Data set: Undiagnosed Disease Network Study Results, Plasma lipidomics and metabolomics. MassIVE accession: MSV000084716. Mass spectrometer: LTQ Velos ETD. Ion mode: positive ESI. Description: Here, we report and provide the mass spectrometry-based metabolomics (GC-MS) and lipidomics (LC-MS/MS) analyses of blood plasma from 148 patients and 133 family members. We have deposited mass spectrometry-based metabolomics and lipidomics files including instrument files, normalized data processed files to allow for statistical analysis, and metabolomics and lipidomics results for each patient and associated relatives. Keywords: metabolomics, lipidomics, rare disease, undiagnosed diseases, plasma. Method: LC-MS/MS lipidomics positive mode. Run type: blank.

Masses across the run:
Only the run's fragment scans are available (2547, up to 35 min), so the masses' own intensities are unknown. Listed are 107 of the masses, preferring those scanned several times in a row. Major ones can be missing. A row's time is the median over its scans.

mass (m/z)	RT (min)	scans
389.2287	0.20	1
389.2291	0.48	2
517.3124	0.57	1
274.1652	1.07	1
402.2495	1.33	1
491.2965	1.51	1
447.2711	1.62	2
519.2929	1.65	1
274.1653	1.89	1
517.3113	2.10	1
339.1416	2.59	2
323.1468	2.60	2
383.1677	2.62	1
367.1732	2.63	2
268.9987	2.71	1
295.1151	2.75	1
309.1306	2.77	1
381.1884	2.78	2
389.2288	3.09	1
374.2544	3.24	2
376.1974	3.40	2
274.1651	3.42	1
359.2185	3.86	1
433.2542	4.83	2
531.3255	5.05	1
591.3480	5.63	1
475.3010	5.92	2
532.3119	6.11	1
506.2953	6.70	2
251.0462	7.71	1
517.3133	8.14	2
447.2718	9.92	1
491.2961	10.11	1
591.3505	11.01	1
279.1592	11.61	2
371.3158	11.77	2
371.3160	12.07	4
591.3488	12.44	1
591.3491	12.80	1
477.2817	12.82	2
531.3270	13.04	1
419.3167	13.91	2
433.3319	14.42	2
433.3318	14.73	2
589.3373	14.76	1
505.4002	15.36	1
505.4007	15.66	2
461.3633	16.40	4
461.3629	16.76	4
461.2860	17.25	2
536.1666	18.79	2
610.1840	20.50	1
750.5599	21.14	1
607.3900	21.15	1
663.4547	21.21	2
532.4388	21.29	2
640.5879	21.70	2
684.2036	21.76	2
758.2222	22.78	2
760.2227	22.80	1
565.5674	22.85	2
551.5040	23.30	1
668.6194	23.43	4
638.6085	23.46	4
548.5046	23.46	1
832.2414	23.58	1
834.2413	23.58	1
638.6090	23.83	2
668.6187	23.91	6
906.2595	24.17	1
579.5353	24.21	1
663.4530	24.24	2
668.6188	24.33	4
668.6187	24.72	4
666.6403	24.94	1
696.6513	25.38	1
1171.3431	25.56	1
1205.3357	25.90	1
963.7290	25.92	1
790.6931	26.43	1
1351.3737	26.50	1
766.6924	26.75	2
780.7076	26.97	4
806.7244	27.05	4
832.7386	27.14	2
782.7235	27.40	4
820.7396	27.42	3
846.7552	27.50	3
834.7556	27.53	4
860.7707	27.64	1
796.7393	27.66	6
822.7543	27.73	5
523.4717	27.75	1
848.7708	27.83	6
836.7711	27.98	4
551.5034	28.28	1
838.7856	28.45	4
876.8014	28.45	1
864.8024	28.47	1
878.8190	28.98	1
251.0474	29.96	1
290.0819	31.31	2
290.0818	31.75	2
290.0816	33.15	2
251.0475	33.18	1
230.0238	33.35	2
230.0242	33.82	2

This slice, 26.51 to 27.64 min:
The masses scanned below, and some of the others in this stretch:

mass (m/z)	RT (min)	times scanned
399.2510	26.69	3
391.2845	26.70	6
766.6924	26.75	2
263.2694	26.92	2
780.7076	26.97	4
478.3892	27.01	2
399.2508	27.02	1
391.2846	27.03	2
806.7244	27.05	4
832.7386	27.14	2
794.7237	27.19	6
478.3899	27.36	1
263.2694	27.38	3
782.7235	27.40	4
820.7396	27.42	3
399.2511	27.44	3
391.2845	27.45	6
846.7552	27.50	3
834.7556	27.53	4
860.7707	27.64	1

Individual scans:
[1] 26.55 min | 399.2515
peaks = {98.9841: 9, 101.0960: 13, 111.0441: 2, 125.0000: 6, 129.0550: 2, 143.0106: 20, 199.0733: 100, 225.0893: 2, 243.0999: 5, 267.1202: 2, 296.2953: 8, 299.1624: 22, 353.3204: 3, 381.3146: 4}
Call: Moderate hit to Tri(butoxyethyl)phosphate, CCCCOCCOP(=O)(OCCOCCCC)OCCOCCCC; C18H39O7P as [M+H]+. The formula is firmer than the structure.
Fragment ions: 98.9841 H4O4P+ | 101.0960 C6H13O+ | 125.0000 C2H6O4P+ | 143.0106 C2H8O5P+ | 199.0733 C6H16O5P+ | 225.0893 C8H18O5P+ | 243.0999 C8H20O6P+ | 299.1624 C12H28O6P+

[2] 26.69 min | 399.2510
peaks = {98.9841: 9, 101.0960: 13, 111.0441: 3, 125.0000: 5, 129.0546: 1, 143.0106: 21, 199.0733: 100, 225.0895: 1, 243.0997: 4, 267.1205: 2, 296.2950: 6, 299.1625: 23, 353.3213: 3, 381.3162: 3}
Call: Level 3: C18H39O7P | [M+H]+ | Tri(butoxyethyl)phosphate or isomer | C(CC)COCCOP(=O)(OCCOCCCC)OCCOCCCC.
Fragment ions: 98.9841 H4O4P+ | 101.0960 C6H13O+ | 125.0000 C2H6O4P+ | 143.0106 C2H8O5P+ | 199.0733 C6H16O5P+ | 225.0895 C8H18O5P+ | 243.0997 C8H20O6P+ | 299.1625 C12H28O6P+

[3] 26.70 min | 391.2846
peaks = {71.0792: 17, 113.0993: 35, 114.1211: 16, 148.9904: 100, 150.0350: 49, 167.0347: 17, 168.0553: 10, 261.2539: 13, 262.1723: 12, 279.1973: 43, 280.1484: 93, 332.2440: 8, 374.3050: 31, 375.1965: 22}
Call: Best ion formula, uncertain: C24H39O4+. Some main peaks are unassigned, so the spectrum may be mixed.

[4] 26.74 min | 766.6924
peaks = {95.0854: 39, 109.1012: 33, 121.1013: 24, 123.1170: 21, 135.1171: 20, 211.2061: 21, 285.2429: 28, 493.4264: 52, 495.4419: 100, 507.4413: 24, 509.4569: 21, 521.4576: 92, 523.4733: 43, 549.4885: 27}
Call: Level 3: TG 44:1 | C47H88O6 | [M+NH4]+. Only the total of carbons and double bonds is known.
Fragment ions: 95.0854 C7H11+ | 109.1012 C8H13+ | 121.1013 C9H13+ | 123.1170 C9H15+ | 135.1171 C10H15+ | 211.2061 C14H27O+ | 285.2429 C17H33O3+ | 493.4264 C31H57O4+ | 495.4419 C31H59O4+ | 507.4413 C32H59O4+ | 509.4569 C32H61O4+ | 521.4576 C33H61O4+ | 523.4733 C33H63O4+ | 549.4885 C35H65O4+

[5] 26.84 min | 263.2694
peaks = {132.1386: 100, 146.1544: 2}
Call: Best ion formula, uncertain: C14H35N2O2+.
Fragment ions: 132.1386 C7H18NO+

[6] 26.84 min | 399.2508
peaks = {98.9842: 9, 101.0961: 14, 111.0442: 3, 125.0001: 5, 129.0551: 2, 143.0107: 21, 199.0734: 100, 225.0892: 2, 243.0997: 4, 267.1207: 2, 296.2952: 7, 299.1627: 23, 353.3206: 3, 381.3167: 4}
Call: C18H39O7P, [M+H]+: Tri(butoxyethyl)phosphate or an isomer (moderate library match). C(C)CCOCCOP(=O)(OCCOCCCC)OCCOCCCC.
Fragment ions: 98.9842 H4O4P+ | 101.0961 C6H13O+ | 125.0001 C2H6O4P+ | 143.0107 C2H8O5P+ | 199.0734 C6H16O5P+ | 225.0892 C8H18O5P+ | 243.0997 C8H20O6P+ | 299.1627 C12H28O6P+

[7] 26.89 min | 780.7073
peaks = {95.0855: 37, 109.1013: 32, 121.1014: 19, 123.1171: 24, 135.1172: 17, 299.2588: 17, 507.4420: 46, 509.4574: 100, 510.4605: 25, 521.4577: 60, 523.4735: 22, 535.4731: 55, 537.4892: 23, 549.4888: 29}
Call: Lipid: TG 45:1 (C48H90O6, [M+NH4]+).
Fragment ions: 95.0855 C7H11+ | 109.1013 C8H13+ | 121.1014 C9H13+ | 123.1171 C9H15+ | 135.1172 C10H15+ | 299.2588 C18H35O3+ | 507.4420 C32H59O4+ | 509.4574 C32H61O4+ | 521.4577 C33H61O4+ | 523.4735 C33H63O4+ | 535.4731 C34H63O4+ | 537.4892 C34H65O4+ | 549.4888 C35H65O4+

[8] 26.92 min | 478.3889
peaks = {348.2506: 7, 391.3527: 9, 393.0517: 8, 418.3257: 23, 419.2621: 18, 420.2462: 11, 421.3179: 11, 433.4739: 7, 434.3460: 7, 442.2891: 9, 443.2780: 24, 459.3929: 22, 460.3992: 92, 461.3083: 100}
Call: Best ion formula, uncertain: C29H52NO4+. This scan alone may not settle the call.

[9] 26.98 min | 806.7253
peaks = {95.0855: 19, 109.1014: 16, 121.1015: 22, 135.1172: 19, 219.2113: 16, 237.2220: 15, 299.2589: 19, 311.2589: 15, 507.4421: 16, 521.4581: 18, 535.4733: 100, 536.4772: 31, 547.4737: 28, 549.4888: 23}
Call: Level 3: TG 47:2 | C50H92O6 | [M+NH4]+. Only the total of carbons and double bonds is known.
Fragment ions: 95.0855 C7H11+ | 109.1014 C8H13+ | 121.1015 C9H13+ | 135.1172 C10H15+ | 219.2113 C16H27+ | 237.2220 C16H29O+ | 299.2589 C18H35O3+ | 311.2589 C19H35O3+ | 507.4421 C32H59O4+ | 521.4581 C33H61O4+ | 535.4733 C34H63O4+ | 547.4737 C35H63O4+ | 549.4888 C35H65O4+

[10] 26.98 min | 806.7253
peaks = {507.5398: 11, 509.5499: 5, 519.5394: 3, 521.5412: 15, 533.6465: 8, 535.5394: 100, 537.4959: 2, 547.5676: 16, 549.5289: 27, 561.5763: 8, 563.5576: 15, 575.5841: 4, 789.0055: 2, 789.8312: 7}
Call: Composition C50H96NO6+; not identified further. This scan alone may not settle the call. Some main peaks are unassigned, so the spectrum may be mixed.

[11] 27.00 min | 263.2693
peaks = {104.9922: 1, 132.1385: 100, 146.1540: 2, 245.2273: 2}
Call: Best ion formula, uncertain: C14H35N2O2+.
Fragment ions: 132.1385 C7H18NO+

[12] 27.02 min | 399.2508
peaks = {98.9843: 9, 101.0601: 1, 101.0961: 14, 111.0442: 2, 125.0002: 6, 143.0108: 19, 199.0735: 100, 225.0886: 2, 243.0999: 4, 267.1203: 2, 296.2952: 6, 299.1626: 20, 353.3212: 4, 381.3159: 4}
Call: Formula C18H39O7P, ion [M+H]+. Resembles Tri(butoxyethyl)phosphate (CCCCOCCOP(=O)(OCCOCCCC)OCCOCCCC) but not peak for peak; possibly an isomer.
Fragment ions: 98.9843 H4O4P+ | 101.0961 C6H13O+ | 125.0002 C2H6O4P+ | 143.0108 C2H8O5P+ | 199.0735 C6H16O5P+ | 225.0886 C8H18O5P+ | 243.0999 C8H20O6P+ | 299.1626 C12H28O6P+

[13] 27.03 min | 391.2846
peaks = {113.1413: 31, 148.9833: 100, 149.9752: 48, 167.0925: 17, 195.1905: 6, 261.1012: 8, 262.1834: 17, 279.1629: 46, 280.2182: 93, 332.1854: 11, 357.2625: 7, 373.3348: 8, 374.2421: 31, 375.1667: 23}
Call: Best ion formula, uncertain: C24H39O4+. Some main peaks are unassigned, so the spectrum may be mixed.

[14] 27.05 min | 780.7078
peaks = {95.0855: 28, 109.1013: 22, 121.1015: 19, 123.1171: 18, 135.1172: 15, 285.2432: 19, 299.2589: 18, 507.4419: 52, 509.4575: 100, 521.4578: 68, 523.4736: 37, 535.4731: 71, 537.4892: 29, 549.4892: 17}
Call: triacylglycerol; TG 45:1; C48H90O6; [M+NH4]+.
Fragment ions: 95.0855 C7H11+ | 109.1013 C8H13+ | 121.1015 C9H13+ | 123.1171 C9H15+ | 135.1172 C10H15+ | 285.2432 C17H33O3+ | 299.2589 C18H35O3+ | 507.4419 C32H59O4+ | 509.4575 C32H61O4+ | 521.4578 C33H61O4+ | 523.4736 C33H63O4+ | 535.4731 C34H63O4+ | 537.4892 C34H65O4+ | 549.4892 C35H65O4+

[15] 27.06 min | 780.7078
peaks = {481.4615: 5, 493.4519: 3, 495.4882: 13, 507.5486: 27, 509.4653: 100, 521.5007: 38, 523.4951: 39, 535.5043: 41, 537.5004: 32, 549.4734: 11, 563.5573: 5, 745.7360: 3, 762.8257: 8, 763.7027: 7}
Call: Best ion formula, uncertain: C48H94NO6+.

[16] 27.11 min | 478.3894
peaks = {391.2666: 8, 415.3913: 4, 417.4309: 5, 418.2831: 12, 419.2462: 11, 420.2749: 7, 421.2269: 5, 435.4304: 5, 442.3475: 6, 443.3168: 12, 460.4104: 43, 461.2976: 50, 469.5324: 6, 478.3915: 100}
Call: Best ion formula, uncertain: C29H52NO4+. This scan alone may not settle the call.

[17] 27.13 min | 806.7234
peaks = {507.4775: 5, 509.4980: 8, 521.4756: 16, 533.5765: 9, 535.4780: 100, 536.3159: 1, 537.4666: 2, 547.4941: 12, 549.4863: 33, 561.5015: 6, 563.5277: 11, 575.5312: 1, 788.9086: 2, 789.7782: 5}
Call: Composition C50H96NO6+; not identified further. This scan alone may not settle the call.

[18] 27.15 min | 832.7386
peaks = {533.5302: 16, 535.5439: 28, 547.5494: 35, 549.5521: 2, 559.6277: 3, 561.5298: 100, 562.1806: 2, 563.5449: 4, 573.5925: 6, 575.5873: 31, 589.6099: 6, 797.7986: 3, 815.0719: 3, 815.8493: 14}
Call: Best ion formula, uncertain: C52H98NO6+. This scan alone may not settle the call.

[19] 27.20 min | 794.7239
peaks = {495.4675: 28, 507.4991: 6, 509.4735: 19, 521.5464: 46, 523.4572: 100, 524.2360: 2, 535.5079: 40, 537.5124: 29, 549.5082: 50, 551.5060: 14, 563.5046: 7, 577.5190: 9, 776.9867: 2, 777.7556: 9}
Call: Best ion formula, uncertain: C49H96NO6+.

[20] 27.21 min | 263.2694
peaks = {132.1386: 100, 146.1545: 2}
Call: Best ion formula, uncertain: C14H35N2O2+.
Fragment ions: 132.1386 C7H18NO+

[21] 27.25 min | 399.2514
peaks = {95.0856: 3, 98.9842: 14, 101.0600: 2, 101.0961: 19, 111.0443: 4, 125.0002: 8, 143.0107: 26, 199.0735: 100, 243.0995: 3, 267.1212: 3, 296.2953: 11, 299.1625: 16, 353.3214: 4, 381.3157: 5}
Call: Formula C18H39O7P, ion [M+H]+. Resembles Tri(butoxyethyl)phosphate (CCCCOCCOP(=O)(OCCOCCCC)OCCOCCCC) but not peak for peak; possibly an isomer.
Fragment ions: 125.0002 C2H6O4P+ | 143.0107 C2H8O5P+ | 199.0735 C6H16O5P+ | 243.0995 C8H20O6P+ | 299.1625 C12H28O6P+

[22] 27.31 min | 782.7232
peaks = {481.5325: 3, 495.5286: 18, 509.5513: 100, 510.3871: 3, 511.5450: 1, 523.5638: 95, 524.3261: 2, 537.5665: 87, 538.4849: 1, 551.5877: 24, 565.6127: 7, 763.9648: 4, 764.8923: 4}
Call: Best ion formula, uncertain: C48H96NO6+.

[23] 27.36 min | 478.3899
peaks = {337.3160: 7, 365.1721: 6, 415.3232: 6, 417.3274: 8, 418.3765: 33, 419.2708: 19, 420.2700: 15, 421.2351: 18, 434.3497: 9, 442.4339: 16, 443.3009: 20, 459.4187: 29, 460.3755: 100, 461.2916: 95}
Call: Best ion formula, uncertain: C29H52NO4+.

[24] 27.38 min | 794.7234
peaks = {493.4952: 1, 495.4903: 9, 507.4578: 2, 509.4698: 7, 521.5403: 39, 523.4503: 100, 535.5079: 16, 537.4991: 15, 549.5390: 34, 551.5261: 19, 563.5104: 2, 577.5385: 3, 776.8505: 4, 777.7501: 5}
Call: Best ion formula, uncertain: C49H96NO6+. Some main peaks are unassigned, so the spectrum may be mixed.

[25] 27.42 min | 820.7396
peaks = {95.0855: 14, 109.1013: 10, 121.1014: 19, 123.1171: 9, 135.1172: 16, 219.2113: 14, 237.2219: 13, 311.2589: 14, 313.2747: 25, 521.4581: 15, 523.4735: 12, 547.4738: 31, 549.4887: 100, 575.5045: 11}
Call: Level 3: TG 48:2 | C51H94O6 | [M+NH4]+. Only the total of carbons and double bonds is known.
Fragment ions: 95.0855 C7H11+ | 109.1013 C8H13+ | 121.1014 C9H13+ | 123.1171 C9H15+ | 135.1172 C10H15+ | 219.2113 C16H27+ | 237.2219 C16H29O+ | 311.2589 C19H35O3+ | 313.2747 C19H37O3+ | 521.4581 C33H61O4+ | 523.4735 C33H63O4+ | 547.4738 C35H63O4+ | 549.4887 C35H65O4+ | 575.5045 C37H67O4+

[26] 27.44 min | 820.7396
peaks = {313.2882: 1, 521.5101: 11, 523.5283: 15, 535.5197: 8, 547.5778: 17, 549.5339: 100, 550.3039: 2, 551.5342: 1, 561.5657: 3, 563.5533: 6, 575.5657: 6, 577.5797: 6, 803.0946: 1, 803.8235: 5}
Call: Composition C51H98NO6+; not identified further. This scan alone may not settle the call.

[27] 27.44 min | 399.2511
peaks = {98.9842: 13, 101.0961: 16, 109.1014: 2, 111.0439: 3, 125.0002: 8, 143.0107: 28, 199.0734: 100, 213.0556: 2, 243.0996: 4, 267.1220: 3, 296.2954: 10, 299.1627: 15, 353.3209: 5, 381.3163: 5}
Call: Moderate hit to Tri(butoxyethyl)phosphate, CCCCOCCOP(=O)(OCCOCCCC)OCCOCCCC; C18H39O7P as [M+H]+. The formula is firmer than the structure.
Fragment ions: 125.0002 C2H6O4P+ | 143.0107 C2H8O5P+ | 199.0734 C6H16O5P+ | 243.0996 C8H20O6P+ | 299.1627 C12H28O6P+

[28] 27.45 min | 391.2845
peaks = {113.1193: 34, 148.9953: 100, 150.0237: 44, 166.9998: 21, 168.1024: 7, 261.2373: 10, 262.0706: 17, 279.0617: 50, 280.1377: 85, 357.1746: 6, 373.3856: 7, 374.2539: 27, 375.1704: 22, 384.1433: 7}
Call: Composition C24H39O4+; not identified further. This scan alone may not settle the call. Some main peaks are unassigned, so the spectrum may be mixed.

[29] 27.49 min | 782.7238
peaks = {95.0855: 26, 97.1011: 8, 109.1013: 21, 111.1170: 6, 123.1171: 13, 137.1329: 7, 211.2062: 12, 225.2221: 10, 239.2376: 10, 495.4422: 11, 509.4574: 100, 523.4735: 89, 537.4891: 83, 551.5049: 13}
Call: [M+NH4]+ of TG 45:0, C48H92O6 (rule-based lipid annotation).
Fragment ions: 95.0855 C7H11+ | 97.1011 C7H13+ | 109.1013 C8H13+ | 111.1170 C8H15+ | 123.1171 C9H15+ | 137.1329 C10H17+ | 211.2062 C14H27O+ | 225.2221 C15H29O+ | 239.2376 C16H31O+ | 495.4422 C31H59O4+ | 509.4574 C32H61O4+ | 523.4735 C33H63O4+ | 537.4891 C34H65O4+ | 551.5049 C35H67O4+

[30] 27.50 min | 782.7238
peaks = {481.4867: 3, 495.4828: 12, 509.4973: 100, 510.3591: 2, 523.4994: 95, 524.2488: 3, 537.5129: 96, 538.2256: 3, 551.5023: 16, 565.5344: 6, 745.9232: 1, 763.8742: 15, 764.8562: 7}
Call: Best ion formula, uncertain: C48H96NO6+. This scan alone may not settle the call.

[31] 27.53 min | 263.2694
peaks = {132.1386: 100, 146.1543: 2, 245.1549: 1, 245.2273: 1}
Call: Best ion formula, uncertain: C14H35N2O2+.
Fragment ions: 132.1386 C7H18NO+

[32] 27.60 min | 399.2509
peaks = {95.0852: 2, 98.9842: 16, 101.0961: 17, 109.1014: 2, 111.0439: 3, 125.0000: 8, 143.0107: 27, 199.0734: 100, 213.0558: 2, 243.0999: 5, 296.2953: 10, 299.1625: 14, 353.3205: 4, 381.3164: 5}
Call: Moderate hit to Tri(butoxyethyl)phosphate, CCCCOCCOP(=O)(OCCOCCCC)OCCOCCCC; C18H39O7P as [M+H]+. The formula is firmer than the structure.
Fragment ions: 125.0000 C2H6O4P+ | 143.0107 C2H8O5P+ | 199.0734 C6H16O5P+ | 243.0999 C8H20O6P+ | 299.1625 C12H28O6P+

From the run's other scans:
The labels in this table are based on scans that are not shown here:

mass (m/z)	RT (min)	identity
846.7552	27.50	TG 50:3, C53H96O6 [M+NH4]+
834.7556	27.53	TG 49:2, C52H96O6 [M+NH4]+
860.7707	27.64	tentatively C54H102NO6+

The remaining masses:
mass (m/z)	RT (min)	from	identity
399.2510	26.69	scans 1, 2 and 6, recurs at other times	tentatively Tri(butoxyethyl)phosphate or an isomer, C18H39O7P [M+H]+, usually a lab contaminant (perhaps background, or a peak's tail)
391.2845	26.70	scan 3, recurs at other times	tentatively C24H39O4+ (the spectrum may be mixed) (perhaps background, or a peak's tail)
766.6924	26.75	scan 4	TG 44:1, C47H88O6 [M+NH4]+
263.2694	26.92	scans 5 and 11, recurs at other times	tentatively C14H35N2O2+ (perhaps background, or a peak's tail)
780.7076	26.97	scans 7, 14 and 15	TG 45:1, C48H90O6 [M+NH4]+
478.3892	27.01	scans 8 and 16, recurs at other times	tentatively C29H52NO4+ (perhaps background, or a peak's tail)
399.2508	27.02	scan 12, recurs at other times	tentatively Tri(butoxyethyl)phosphate or an isomer, C18H39O7P [M+H]+, usually a lab contaminant (perhaps background, or a peak's tail)
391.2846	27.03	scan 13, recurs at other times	tentatively C24H39O4+ (the spectrum may be mixed) (perhaps background, or a peak's tail)
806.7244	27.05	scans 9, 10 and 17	TG 47:2, C50H92O6 [M+NH4]+
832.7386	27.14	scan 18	tentatively C52H98NO6+
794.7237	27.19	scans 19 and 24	tentatively C49H96NO6+
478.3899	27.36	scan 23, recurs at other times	tentatively C29H52NO4+ (perhaps background, or a peak's tail)
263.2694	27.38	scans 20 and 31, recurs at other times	tentatively C14H35N2O2+ (perhaps background, or a peak's tail)
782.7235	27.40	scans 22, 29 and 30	TG 45:0, C48H92O6 [M+NH4]+
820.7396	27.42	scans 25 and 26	TG 48:2, C51H94O6 [M+NH4]+
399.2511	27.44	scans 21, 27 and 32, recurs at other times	tentatively Tri(butoxyethyl)phosphate or an isomer, C18H39O7P [M+H]+, usually a lab contaminant (perhaps background, or a peak's tail)
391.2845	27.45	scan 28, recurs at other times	probably C24H39O4+ (the spectrum may be mixed) (perhaps background, or a peak's tail)